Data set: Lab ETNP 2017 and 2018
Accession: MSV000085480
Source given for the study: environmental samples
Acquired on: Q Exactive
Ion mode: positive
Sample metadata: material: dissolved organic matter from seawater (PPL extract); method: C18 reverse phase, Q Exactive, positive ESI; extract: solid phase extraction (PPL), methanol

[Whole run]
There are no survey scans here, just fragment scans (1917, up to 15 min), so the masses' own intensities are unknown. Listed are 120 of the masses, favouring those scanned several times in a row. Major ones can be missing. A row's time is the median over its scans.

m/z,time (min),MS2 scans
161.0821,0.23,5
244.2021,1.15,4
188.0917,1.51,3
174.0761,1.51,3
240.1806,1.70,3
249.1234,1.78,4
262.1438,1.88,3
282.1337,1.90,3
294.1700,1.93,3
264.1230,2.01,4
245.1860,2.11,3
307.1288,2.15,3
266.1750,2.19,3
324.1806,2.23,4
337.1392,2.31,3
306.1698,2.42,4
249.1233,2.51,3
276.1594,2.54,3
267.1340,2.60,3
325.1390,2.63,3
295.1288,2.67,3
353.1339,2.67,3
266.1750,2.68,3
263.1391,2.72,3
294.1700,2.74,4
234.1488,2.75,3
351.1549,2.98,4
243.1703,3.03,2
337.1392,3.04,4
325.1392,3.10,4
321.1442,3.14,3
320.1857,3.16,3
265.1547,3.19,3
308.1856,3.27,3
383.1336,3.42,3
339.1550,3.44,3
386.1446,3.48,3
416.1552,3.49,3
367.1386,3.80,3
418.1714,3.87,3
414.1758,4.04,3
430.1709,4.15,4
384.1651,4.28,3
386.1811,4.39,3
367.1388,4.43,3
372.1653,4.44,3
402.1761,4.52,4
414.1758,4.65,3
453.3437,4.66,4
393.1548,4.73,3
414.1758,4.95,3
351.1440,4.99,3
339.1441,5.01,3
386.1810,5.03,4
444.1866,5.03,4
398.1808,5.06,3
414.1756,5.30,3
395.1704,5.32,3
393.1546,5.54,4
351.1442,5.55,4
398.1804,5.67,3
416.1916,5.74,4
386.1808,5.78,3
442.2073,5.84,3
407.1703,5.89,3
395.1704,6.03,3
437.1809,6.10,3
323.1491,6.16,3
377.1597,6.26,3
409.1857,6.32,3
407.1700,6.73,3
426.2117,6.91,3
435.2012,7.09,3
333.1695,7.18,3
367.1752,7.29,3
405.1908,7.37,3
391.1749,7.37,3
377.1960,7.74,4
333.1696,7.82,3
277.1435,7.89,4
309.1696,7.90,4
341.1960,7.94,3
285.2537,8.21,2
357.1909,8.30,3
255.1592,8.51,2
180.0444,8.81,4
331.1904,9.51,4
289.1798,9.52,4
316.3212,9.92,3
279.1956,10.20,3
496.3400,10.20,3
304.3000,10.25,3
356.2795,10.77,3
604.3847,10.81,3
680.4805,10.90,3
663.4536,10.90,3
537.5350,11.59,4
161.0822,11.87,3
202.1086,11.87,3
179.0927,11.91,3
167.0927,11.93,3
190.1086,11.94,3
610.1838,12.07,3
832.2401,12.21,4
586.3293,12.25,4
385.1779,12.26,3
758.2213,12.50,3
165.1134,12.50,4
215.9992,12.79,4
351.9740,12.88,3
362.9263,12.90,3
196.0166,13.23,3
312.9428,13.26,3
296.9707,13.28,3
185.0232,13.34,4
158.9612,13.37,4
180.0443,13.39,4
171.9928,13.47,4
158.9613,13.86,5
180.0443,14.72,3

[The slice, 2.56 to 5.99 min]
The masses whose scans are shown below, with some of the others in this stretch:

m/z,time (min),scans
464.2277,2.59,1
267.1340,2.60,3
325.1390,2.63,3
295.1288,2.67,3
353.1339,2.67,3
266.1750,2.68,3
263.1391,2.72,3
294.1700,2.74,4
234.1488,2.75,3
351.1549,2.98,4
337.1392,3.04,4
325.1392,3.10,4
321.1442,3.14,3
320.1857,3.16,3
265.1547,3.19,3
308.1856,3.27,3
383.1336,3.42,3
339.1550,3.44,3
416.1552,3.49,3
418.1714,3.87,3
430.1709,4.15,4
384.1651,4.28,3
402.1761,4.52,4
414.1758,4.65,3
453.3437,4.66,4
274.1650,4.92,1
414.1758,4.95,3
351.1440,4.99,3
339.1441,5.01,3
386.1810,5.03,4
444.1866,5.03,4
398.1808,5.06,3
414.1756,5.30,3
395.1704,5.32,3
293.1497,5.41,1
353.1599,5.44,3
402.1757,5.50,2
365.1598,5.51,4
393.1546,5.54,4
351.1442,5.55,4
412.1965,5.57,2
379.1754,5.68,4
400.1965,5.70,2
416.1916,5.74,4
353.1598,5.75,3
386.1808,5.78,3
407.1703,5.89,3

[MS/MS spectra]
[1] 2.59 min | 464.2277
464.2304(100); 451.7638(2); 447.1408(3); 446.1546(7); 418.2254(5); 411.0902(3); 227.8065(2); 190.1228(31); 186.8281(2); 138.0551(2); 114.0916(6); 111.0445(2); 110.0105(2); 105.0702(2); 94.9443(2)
Candidate ion formulas, none certain: C24H34NO8+, score 0.65. Under C24H34NO8+: fragment formulas: 190.1228 C12H16NO+, 138.0551 C7H8NO2+, 114.0916 C6H12NO+, 111.0445 C6H7O2+, 105.0702 C8H9+. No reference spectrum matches.

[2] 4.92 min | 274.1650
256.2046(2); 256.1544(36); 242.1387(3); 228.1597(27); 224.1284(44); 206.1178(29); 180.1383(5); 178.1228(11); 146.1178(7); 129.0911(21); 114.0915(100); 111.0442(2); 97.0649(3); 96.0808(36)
[M+H]+ of C13H23NO5; best candidate, uncertain: 6-[(6-methoxy-6-oxohexyl)amino]-6-oxohexanoic acid, COC(=O)CCCCCNC(=O)CCCCC(=O)O.
Ranked candidates for C13H23NO5 [M+H]+:
6-[(6-methoxy-6-oxohexyl)amino]-6-oxohexanoic acid, COC(=O)CCCCCNC(=O)CCCCC(=O)O (67%)
other (33%)
Peak assignments:
256.1544 C13H22NO4+ (H2O lost)
228.1597 C12H22NO3+ (CH2O2 lost)
224.1284 C12H18NO3+
206.1178 C12H16NO2+
180.1383 C11H18NO+ (C2H6O4 lost)
178.1228 C11H16NO+
146.1178 C7H16NO2+
129.0911 C7H13O2+
114.0915 C6H12NO+
96.0808 C6H10N+

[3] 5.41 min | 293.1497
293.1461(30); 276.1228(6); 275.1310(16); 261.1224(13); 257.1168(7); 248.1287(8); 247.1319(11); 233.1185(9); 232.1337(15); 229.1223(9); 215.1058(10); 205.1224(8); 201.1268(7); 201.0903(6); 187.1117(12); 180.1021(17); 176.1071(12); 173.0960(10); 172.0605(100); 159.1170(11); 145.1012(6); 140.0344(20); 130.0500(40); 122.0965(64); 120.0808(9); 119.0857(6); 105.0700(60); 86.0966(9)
Likely formula C15H20N2O4 ([M+H]+, ion C15H21N2O4+).
Peak assignments:
276.1228 C15H18NO4+ (NH3 lost)
248.1287 C14H18NO3+ (CH3NO lost)
232.1337 C14H18NO2+ (CH3NO2 lost)
215.1058 C14H15O2+ (CH6N2O2 lost)
205.1224 C13H17O2+ (C2H4N2O2 lost)
201.1268 C14H17O+ (CH4N2O3 lost)
201.0903 C13H13O2+ (C2H8N2O2 lost)
187.1117 C13H15O+
180.1021 C10H14NO2+
176.1071 C11H14NO+
173.0960 C12H13O+
172.0605 C7H10NO4+
159.1170 C12H15+
145.1012 C11H13+
140.0344 C6H6NO3+
130.0500 C5H8NO3+
122.0965 C8H12N+
120.0808 C8H10N+
119.0857 C9H11+
105.0700 C8H9+
86.0966 C5H12N+

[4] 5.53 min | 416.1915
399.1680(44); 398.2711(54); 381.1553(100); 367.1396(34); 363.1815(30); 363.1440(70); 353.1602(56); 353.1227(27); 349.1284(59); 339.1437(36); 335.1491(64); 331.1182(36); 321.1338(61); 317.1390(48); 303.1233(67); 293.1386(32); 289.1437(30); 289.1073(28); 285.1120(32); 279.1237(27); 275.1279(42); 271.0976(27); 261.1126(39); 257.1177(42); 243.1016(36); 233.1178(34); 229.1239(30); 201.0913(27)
The ion is C19H30NO9+.
Peak assignments:
381.1553 C19H25O8+ (H2O + NH3 lost)
367.1396 C18H23O8+
363.1440 C19H23O7+ (2 H2O + NH3 lost)
353.1602 C18H25O7+ (CH5NO2 lost)
353.1227 C17H21O8+
349.1284 C18H21O7+
339.1437 C17H23O7+ (C2H7NO2 lost)
335.1491 C18H23O6+
331.1182 C18H19O6+
321.1338 C17H21O6+
317.1390 C18H21O5+
303.1233 C17H19O5+
293.1386 C16H21O5+
289.1437 C17H21O4+
289.1073 C16H17O5+
285.1120 C17H17O4+
279.1237 C15H19O5+
275.1279 C16H19O4+
271.0976 C16H15O4+
257.1177 C16H17O3+
233.1178 C14H17O3+
201.0913 C13H13O2+

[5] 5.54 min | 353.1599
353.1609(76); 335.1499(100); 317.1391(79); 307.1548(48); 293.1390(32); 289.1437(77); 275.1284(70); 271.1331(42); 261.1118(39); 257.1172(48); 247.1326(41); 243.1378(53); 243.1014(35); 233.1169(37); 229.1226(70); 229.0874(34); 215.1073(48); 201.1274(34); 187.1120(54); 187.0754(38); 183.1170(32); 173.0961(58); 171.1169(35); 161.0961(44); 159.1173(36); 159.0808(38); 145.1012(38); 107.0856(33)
The ion is C18H25O7+.
Peak assignments:
353.1609 C18H25O7+ (precursor)
335.1499 C18H23O6+ (H2O lost)
317.1391 C18H21O5+ (2 H2O lost)
307.1548 C17H23O5+ (CH2O2 lost)
293.1390 C16H21O5+ (C2H4O2 lost)
289.1437 C17H21O4+ (CH2O2 + H2O lost)
275.1284 C16H19O4+ (C2H6O3 lost)
271.1331 C17H19O3+
261.1118 C15H17O4+ (C3H8O3 lost)
257.1172 C16H17O3+
247.1326 C15H19O3+
243.1378 C16H19O2+
243.1014 C15H15O3+
233.1169 C14H17O3+
229.1226 C15H17O2+
215.1073 C14H15O2+
201.1274 C14H17O+
187.1120 C13H15O+
187.0754 C12H11O2+
183.1170 C14H15+
173.0961 C12H13O+
171.1169 C13H15+
161.0961 C11H13O+
159.1173 C12H15+
159.0808 C11H11O+
145.1012 C11H13+
107.0856 C8H11+

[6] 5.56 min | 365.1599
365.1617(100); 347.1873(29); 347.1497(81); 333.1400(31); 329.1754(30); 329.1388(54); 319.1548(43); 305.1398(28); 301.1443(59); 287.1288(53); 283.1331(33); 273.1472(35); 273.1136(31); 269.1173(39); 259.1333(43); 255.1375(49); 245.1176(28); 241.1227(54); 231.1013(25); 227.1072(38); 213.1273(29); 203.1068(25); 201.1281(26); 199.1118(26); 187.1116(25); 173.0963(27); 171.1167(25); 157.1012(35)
The ion is C19H25O7+.
Peak assignments:
365.1617 C19H25O7+ (precursor)
347.1497 C19H23O6+ (H2O lost)
329.1388 C19H21O5+ (2 H2O lost)
319.1548 C18H23O5+ (CH2O2 lost)
301.1443 C18H21O4+ (CH2O2 + H2O lost)
287.1288 C17H19O4+ (C2H6O3 lost)
283.1331 C18H19O3+
269.1173 C17H17O3+
259.1333 C16H19O3+
255.1375 C17H19O2+
245.1176 C15H17O3+
241.1227 C16H17O2+
231.1013 C14H15O3+
227.1072 C15H15O2+
213.1273 C15H17O+
203.1068 C13H15O2+
201.1281 C14H17O+
199.1118 C14H15O+
187.1116 C13H15O+
173.0963 C12H13O+
171.1167 C13H15+
157.1012 C12H13+

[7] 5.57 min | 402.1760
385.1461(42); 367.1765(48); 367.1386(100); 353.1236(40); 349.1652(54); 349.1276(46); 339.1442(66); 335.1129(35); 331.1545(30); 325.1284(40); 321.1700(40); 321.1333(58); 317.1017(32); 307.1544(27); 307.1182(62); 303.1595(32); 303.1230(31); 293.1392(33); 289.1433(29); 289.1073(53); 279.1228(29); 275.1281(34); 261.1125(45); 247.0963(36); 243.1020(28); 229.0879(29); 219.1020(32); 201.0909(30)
Likely formula C18H24O9 ([M+NH4]+, ion C18H28NO9+).
Peak assignments:
367.1386 C18H23O8+ (H2O + NH3 lost)
353.1236 C17H21O8+
349.1276 C18H21O7+ (2 H2O + NH3 lost)
339.1442 C17H23O7+ (CH5NO2 lost)
335.1129 C17H19O7+
325.1284 C16H21O7+ (C2H7NO2 lost)
321.1333 C17H21O6+
317.1017 C17H17O6+
307.1544 C17H23O5+ (CH5NO4 lost)
307.1182 C16H19O6+
303.1230 C17H19O5+
293.1392 C16H21O5+
289.1433 C17H21O4+
289.1073 C16H17O5+
279.1228 C15H19O5+
275.1281 C16H19O4+
261.1125 C15H17O4+
243.1020 C15H15O3+
219.1020 C13H15O3+
201.0909 C13H13O2+

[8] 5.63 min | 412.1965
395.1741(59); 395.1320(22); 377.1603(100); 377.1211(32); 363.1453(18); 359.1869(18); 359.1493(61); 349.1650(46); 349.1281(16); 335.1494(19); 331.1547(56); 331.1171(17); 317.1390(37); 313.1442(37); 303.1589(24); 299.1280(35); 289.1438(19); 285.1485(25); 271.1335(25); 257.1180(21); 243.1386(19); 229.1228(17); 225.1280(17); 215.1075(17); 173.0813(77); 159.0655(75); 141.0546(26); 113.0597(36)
Likely formula C20H26O8 ([M+NH4]+, ion C20H30NO8+).
Peak assignments:
377.1603 C20H25O7+ (H2O + NH3 lost)
363.1453 C19H23O7+
359.1493 C20H23O6+ (2 H2O + NH3 lost)
349.1650 C19H25O6+ (CH5NO2 lost)
349.1281 C18H21O7+
335.1494 C18H23O6+ (C2H7NO2 lost)
331.1547 C19H23O5+
331.1171 C18H19O6+
317.1390 C18H21O5+
313.1442 C19H21O4+
303.1589 C18H23O4+
299.1280 C18H19O4+
289.1438 C17H21O4+
285.1485 C18H21O3+
271.1335 C17H19O3+
243.1386 C16H19O2+
229.1228 C15H17O2+
225.1280 C16H17O+
215.1075 C14H15O2+
173.0813 C8H13O4+
159.0655 C7H11O4+
141.0546 C7H9O3+
113.0597 C6H9O2+

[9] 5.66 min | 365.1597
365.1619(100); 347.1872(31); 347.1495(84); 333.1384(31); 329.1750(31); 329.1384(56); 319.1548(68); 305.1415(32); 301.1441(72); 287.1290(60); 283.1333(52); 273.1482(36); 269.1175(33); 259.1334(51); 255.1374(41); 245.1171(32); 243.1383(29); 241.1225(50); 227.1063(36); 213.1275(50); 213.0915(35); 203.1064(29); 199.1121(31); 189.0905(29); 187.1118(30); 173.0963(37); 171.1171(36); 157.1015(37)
The ion is C19H25O7+.
Peak assignments:
365.1619 C19H25O7+ (precursor)
347.1495 C19H23O6+ (H2O lost)
329.1384 C19H21O5+ (2 H2O lost)
319.1548 C18H23O5+ (CH2O2 lost)
301.1441 C18H21O4+ (CH2O2 + H2O lost)
283.1333 C18H19O3+
273.1482 C17H21O3+ (C2H4O4 lost)
269.1175 C17H17O3+
259.1334 C16H19O3+
255.1374 C17H19O2+
245.1171 C15H17O3+
243.1383 C16H19O2+
241.1225 C16H17O2+
227.1063 C15H15O2+
213.1275 C15H17O+
213.0915 C14H13O2+
203.1064 C13H15O2+
199.1121 C14H15O+
189.0905 C12H13O2+
187.1118 C13H15O+
173.0963 C12H13O+
171.1171 C13H15+
157.1015 C12H13+

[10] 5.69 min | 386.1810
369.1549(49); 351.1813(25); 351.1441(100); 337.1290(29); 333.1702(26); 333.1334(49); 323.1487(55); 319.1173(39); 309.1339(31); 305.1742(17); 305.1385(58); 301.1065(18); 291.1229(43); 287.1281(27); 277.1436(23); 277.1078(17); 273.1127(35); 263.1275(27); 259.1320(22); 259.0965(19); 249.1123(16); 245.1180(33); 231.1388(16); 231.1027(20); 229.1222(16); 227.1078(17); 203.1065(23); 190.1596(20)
The ion is C18H28NO8+.
Peak assignments:
369.1549 C18H25O8+ (NH3 lost)
351.1441 C18H23O7+ (H2O + NH3 lost)
337.1290 C17H21O7+
333.1334 C18H21O6+ (2 H2O + NH3 lost)
323.1487 C17H23O6+ (CH5NO2 lost)
319.1173 C17H19O6+
309.1339 C16H21O6+ (C2H7NO2 lost)
305.1385 C17H21O5+
301.1065 C17H17O5+
291.1229 C16H19O5+
287.1281 C17H19O4+
277.1436 C16H21O4+
277.1078 C15H17O5+
273.1127 C16H17O4+
263.1275 C15H19O4+
259.1320 C16H19O3+
259.0965 C15H15O4+
249.1123 C14H17O4+
245.1180 C15H17O3+
231.1388 C15H19O2+
229.1222 C15H17O2+
203.1065 C13H15O2+
190.1596 C13H20N+

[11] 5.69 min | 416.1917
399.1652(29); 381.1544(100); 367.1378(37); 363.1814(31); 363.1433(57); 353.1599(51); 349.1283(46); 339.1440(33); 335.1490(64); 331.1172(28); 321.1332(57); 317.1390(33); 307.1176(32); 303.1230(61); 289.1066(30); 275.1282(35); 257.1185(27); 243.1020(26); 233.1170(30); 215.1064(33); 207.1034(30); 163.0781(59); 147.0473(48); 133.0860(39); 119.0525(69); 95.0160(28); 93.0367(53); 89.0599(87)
The ion is C19H30NO9+.
Peak assignments:
399.1652 C19H27O9+ (NH3 lost)
381.1544 C19H25O8+ (H2O + NH3 lost)
367.1378 C18H23O8+
363.1433 C19H23O7+ (2 H2O + NH3 lost)
353.1599 C18H25O7+ (CH5NO2 lost)
349.1283 C18H21O7+
339.1440 C17H23O7+ (C2H7NO2 lost)
335.1490 C18H23O6+
331.1172 C18H19O6+
321.1332 C17H21O6+
317.1390 C18H21O5+
307.1176 C16H19O6+
303.1230 C17H19O5+
289.1066 C16H17O5+
275.1282 C16H19O4+
233.1170 C14H17O3+
215.1064 C14H15O2+
207.1034 C15H13N+•
133.0860 C6H13O3+
89.0599 C4H9O2+

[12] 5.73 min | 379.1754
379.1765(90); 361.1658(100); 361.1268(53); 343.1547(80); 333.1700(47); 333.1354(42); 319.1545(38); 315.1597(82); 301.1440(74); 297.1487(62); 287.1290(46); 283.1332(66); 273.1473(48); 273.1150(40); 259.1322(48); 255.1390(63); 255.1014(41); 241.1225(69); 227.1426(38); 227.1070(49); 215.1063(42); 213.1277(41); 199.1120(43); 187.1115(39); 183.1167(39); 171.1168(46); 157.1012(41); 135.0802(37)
Likely formula C20H26O7 ([M+H]+, ion C20H27O7+).
Peak assignments:
379.1765 C20H27O7+ (precursor)
361.1658 C20H25O6+ (H2O lost)
343.1547 C20H23O5+ (2 H2O lost)
333.1700 C19H25O5+ (CH2O2 lost)
319.1545 C18H23O5+ (C2H4O2 lost)
315.1597 C19H23O4+ (CH2O2 + H2O lost)
301.1440 C18H21O4+ (C2H6O3 lost)
297.1487 C19H21O3+
287.1290 C17H19O4+ (C3H8O3 lost)
283.1332 C18H19O3+
259.1322 C16H19O3+
255.1390 C17H19O2+
241.1225 C16H17O2+
227.1426 C16H19O+
227.1070 C15H15O2+
215.1063 C14H15O2+
213.1277 C15H17O+
199.1120 C14H15O+
187.1115 C13H15O+
183.1167 C14H15+
171.1168 C13H15+
157.1012 C12H13+
135.0802 C9H11O+

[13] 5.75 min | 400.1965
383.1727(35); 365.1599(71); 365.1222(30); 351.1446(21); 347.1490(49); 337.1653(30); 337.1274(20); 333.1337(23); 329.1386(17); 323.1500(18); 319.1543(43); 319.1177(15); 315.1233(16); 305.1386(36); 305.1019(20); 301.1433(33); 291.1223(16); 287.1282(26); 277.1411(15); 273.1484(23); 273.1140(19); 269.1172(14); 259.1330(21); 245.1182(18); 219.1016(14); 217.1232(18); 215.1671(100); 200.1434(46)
The ion is C19H30NO8+.
Peak assignments:
365.1599 C19H25O7+ (H2O + NH3 lost)
351.1446 C18H23O7+
347.1490 C19H23O6+ (2 H2O + NH3 lost)
337.1653 C18H25O6+ (CH5NO2 lost)
337.1274 C17H21O7+
333.1337 C18H21O6+
329.1386 C19H21O5+
323.1500 C17H23O6+ (C2H7NO2 lost)
319.1543 C18H23O5+
319.1177 C17H19O6+
315.1233 C18H19O5+
305.1386 C17H21O5+
305.1019 C16H17O6+
301.1433 C18H21O4+
291.1223 C16H19O5+
287.1282 C17H19O4+
273.1484 C17H21O3+
269.1172 C17H17O3+
259.1330 C16H19O3+
219.1016 C13H15O3+
217.1232 C14H17O2+
215.1671 C15H21N+•
200.1434 C14H18N+

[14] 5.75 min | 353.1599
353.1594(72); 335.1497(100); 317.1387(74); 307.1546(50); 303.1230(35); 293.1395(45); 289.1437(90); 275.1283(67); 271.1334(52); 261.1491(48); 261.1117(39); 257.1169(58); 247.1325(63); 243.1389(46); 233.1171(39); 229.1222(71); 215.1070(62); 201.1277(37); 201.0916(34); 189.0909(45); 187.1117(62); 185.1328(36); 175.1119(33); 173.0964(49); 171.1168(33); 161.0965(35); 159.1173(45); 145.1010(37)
The ion is C18H25O7+.
Peak assignments:
353.1594 C18H25O7+ (precursor)
335.1497 C18H23O6+ (H2O lost)
317.1387 C18H21O5+ (2 H2O lost)
307.1546 C17H23O5+ (CH2O2 lost)
303.1230 C17H19O5+
293.1395 C16H21O5+ (C2H4O2 lost)
289.1437 C17H21O4+ (CH2O2 + H2O lost)
275.1283 C16H19O4+ (C2H6O3 lost)
271.1334 C17H19O3+
261.1491 C16H21O3+ (C2H4O4 lost)
261.1117 C15H17O4+ (C3H8O3 lost)
257.1169 C16H17O3+
247.1325 C15H19O3+
243.1389 C16H19O2+
233.1171 C14H17O3+
229.1222 C15H17O2+
215.1070 C14H15O2+
201.1277 C14H17O+
201.0916 C13H13O2+
189.0909 C12H13O2+
187.1117 C13H15O+
185.1328 C14H17+
175.1119 C12H15O+
173.0964 C12H13O+
171.1168 C13H15+
161.0965 C11H13O+
159.1173 C12H15+
145.1010 C11H13+

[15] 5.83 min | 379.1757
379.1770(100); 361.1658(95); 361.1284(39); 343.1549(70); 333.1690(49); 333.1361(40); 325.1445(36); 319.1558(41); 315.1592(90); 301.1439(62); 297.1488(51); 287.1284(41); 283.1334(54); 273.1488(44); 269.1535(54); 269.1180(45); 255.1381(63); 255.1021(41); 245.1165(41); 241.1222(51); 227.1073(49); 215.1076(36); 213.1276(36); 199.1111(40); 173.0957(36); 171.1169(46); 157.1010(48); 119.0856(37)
Likely formula C20H26O7 ([M+H]+, ion C20H27O7+).
Peak assignments:
379.1770 C20H27O7+ (precursor)
361.1658 C20H25O6+ (H2O lost)
343.1549 C20H23O5+ (2 H2O lost)
333.1690 C19H25O5+ (CH2O2 lost)
325.1445 C20H21O4+ (3 H2O lost)
315.1592 C19H23O4+ (CH2O2 + H2O lost)
301.1439 C18H21O4+ (C2H6O3 lost)
297.1488 C19H21O3+
287.1284 C17H19O4+ (C3H8O3 lost)
283.1334 C18H19O3+
273.1488 C17H21O3+
269.1535 C18H21O2+
269.1180 C17H17O3+
255.1381 C17H19O2+
245.1165 C15H17O3+
241.1222 C16H17O2+
227.1073 C15H15O2+
215.1076 C14H15O2+
213.1276 C15H17O+
199.1111 C14H15O+
173.0957 C12H13O+
171.1169 C13H15+
157.1010 C12H13+
119.0856 C9H11+

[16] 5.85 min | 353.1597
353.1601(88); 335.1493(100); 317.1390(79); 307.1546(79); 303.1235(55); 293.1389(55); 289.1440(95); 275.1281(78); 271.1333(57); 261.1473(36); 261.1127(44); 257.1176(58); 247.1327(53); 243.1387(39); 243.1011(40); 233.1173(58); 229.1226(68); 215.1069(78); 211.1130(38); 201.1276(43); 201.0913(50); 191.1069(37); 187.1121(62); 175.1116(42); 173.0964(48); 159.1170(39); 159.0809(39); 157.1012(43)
The ion is C18H25O7+.
Peak assignments:
353.1601 C18H25O7+ (precursor)
335.1493 C18H23O6+ (H2O lost)
317.1390 C18H21O5+ (2 H2O lost)
307.1546 C17H23O5+ (CH2O2 lost)
303.1235 C17H19O5+
293.1389 C16H21O5+ (C2H4O2 lost)
289.1440 C17H21O4+ (CH2O2 + H2O lost)
275.1281 C16H19O4+ (C2H6O3 lost)
271.1333 C17H19O3+
261.1127 C15H17O4+ (C3H8O3 lost)
257.1176 C16H17O3+
247.1327 C15H19O3+
243.1387 C16H19O2+
243.1011 C15H15O3+
233.1173 C14H17O3+
229.1226 C15H17O2+
215.1069 C14H15O2+
201.1276 C14H17O+
201.0913 C13H13O2+
191.1069 C12H15O2+
187.1121 C13H15O+
175.1116 C12H15O+
173.0964 C12H13O+
159.1170 C12H15+
159.0809 C11H11O+
157.1012 C12H13+

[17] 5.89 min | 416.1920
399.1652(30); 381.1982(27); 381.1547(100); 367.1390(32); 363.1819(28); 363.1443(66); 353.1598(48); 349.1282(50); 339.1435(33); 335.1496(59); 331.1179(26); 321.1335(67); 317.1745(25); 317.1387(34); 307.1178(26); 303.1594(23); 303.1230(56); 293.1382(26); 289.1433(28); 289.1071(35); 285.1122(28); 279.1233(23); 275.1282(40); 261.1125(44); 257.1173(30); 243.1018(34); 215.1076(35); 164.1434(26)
The ion is C19H30NO9+.
Peak assignments:
399.1652 C19H27O9+ (NH3 lost)
381.1547 C19H25O8+ (H2O + NH3 lost)
367.1390 C18H23O8+
363.1443 C19H23O7+ (2 H2O + NH3 lost)
353.1598 C18H25O7+ (CH5NO2 lost)
349.1282 C18H21O7+
339.1435 C17H23O7+ (C2H7NO2 lost)
335.1496 C18H23O6+
331.1179 C18H19O6+
321.1335 C17H21O6+
317.1387 C18H21O5+
307.1178 C16H19O6+
303.1594 C18H23O4+
303.1230 C17H19O5+
293.1382 C16H21O5+
289.1433 C17H21O4+
289.1071 C16H17O5+
285.1122 C17H17O4+
279.1233 C15H19O5+
275.1282 C16H19O4+
257.1173 C16H17O3+
215.1076 C14H15O2+
164.1434 C11H18N+

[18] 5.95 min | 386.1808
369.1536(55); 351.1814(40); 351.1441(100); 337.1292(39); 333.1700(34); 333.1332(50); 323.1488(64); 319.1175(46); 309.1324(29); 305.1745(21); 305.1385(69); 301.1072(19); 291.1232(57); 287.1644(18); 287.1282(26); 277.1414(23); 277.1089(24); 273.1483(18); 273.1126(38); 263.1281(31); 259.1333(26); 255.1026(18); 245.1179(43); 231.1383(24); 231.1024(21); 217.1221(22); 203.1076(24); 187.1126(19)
Likely formula C18H24O8 ([M+NH4]+, ion C18H28NO8+).
Peak assignments:
369.1536 C18H25O8+ (NH3 lost)
351.1441 C18H23O7+ (H2O + NH3 lost)
337.1292 C17H21O7+
333.1332 C18H21O6+ (2 H2O + NH3 lost)
323.1488 C17H23O6+ (CH5NO2 lost)
319.1175 C17H19O6+
305.1385 C17H21O5+
301.1072 C17H17O5+
291.1232 C16H19O5+
287.1282 C17H19O4+
273.1483 C17H21O3+
273.1126 C16H17O4+
263.1281 C15H19O4+
259.1333 C16H19O3+
255.1026 C16H15O3+
245.1179 C15H17O3+
231.1383 C15H19O2+
217.1221 C14H17O2+
203.1076 C13H15O2+
187.1126 C13H15O+

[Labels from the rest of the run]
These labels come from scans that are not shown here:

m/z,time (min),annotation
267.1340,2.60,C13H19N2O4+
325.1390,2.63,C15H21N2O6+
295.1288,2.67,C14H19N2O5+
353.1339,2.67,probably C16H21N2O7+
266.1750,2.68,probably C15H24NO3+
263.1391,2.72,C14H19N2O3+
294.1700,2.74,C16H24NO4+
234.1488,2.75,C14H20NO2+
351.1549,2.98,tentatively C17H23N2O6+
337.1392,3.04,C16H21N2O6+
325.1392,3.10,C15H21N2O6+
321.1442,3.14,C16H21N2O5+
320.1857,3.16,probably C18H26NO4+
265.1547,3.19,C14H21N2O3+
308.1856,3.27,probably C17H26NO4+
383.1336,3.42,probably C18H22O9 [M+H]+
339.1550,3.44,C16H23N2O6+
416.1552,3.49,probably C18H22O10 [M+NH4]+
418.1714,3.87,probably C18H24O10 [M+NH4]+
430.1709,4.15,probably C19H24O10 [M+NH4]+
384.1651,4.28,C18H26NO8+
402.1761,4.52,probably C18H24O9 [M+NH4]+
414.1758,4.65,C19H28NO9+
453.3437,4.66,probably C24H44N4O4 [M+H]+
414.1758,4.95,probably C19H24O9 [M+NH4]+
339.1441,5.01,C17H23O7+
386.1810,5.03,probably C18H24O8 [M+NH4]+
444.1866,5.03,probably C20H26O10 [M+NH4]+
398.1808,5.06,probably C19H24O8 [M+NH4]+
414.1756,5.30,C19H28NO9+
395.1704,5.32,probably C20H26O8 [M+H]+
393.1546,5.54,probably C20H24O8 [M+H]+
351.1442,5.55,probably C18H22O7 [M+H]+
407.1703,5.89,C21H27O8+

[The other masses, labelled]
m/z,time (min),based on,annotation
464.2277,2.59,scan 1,no label
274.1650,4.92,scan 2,"tentatively 6-[(6-methoxy-6-oxohexyl)amino]-6-oxohexanoic acid, C13H23NO5 [M+H]+, usually a lab contaminant"
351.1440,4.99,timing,probably [M+H-H2O]+ of the molecule that gives 386.1810 (C18H24O8)
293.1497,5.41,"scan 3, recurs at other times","probably C15H20N2O4 [M+H]+ (perhaps background, or a peak's tail)"
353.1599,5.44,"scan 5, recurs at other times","C18H25O7+ (perhaps background, or a peak's tail)"
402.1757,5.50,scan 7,probably C18H24O9 [M+NH4]+
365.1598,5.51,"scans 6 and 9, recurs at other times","C19H25O7+ (perhaps background, or a peak's tail)"
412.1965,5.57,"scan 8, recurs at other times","probably C20H26O8 [M+NH4]+ (perhaps background, or a peak's tail)"
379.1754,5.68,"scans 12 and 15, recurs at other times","probably C20H26O7 [M+H]+ (perhaps background, or a peak's tail)"
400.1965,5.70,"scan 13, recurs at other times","C19H30NO8+ (perhaps background, or a peak's tail)"
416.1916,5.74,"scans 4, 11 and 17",C19H30NO9+
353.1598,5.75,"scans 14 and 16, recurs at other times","C18H25O7+ (perhaps background, or a peak's tail)"
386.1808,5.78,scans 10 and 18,probably C18H24O8 [M+NH4]+

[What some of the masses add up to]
- At 5.03 min, 2 masses probably come from one molecule, C18H24O8: 386.1810 [M+NH4]+ and 351.1440 [M+H-H2O]+.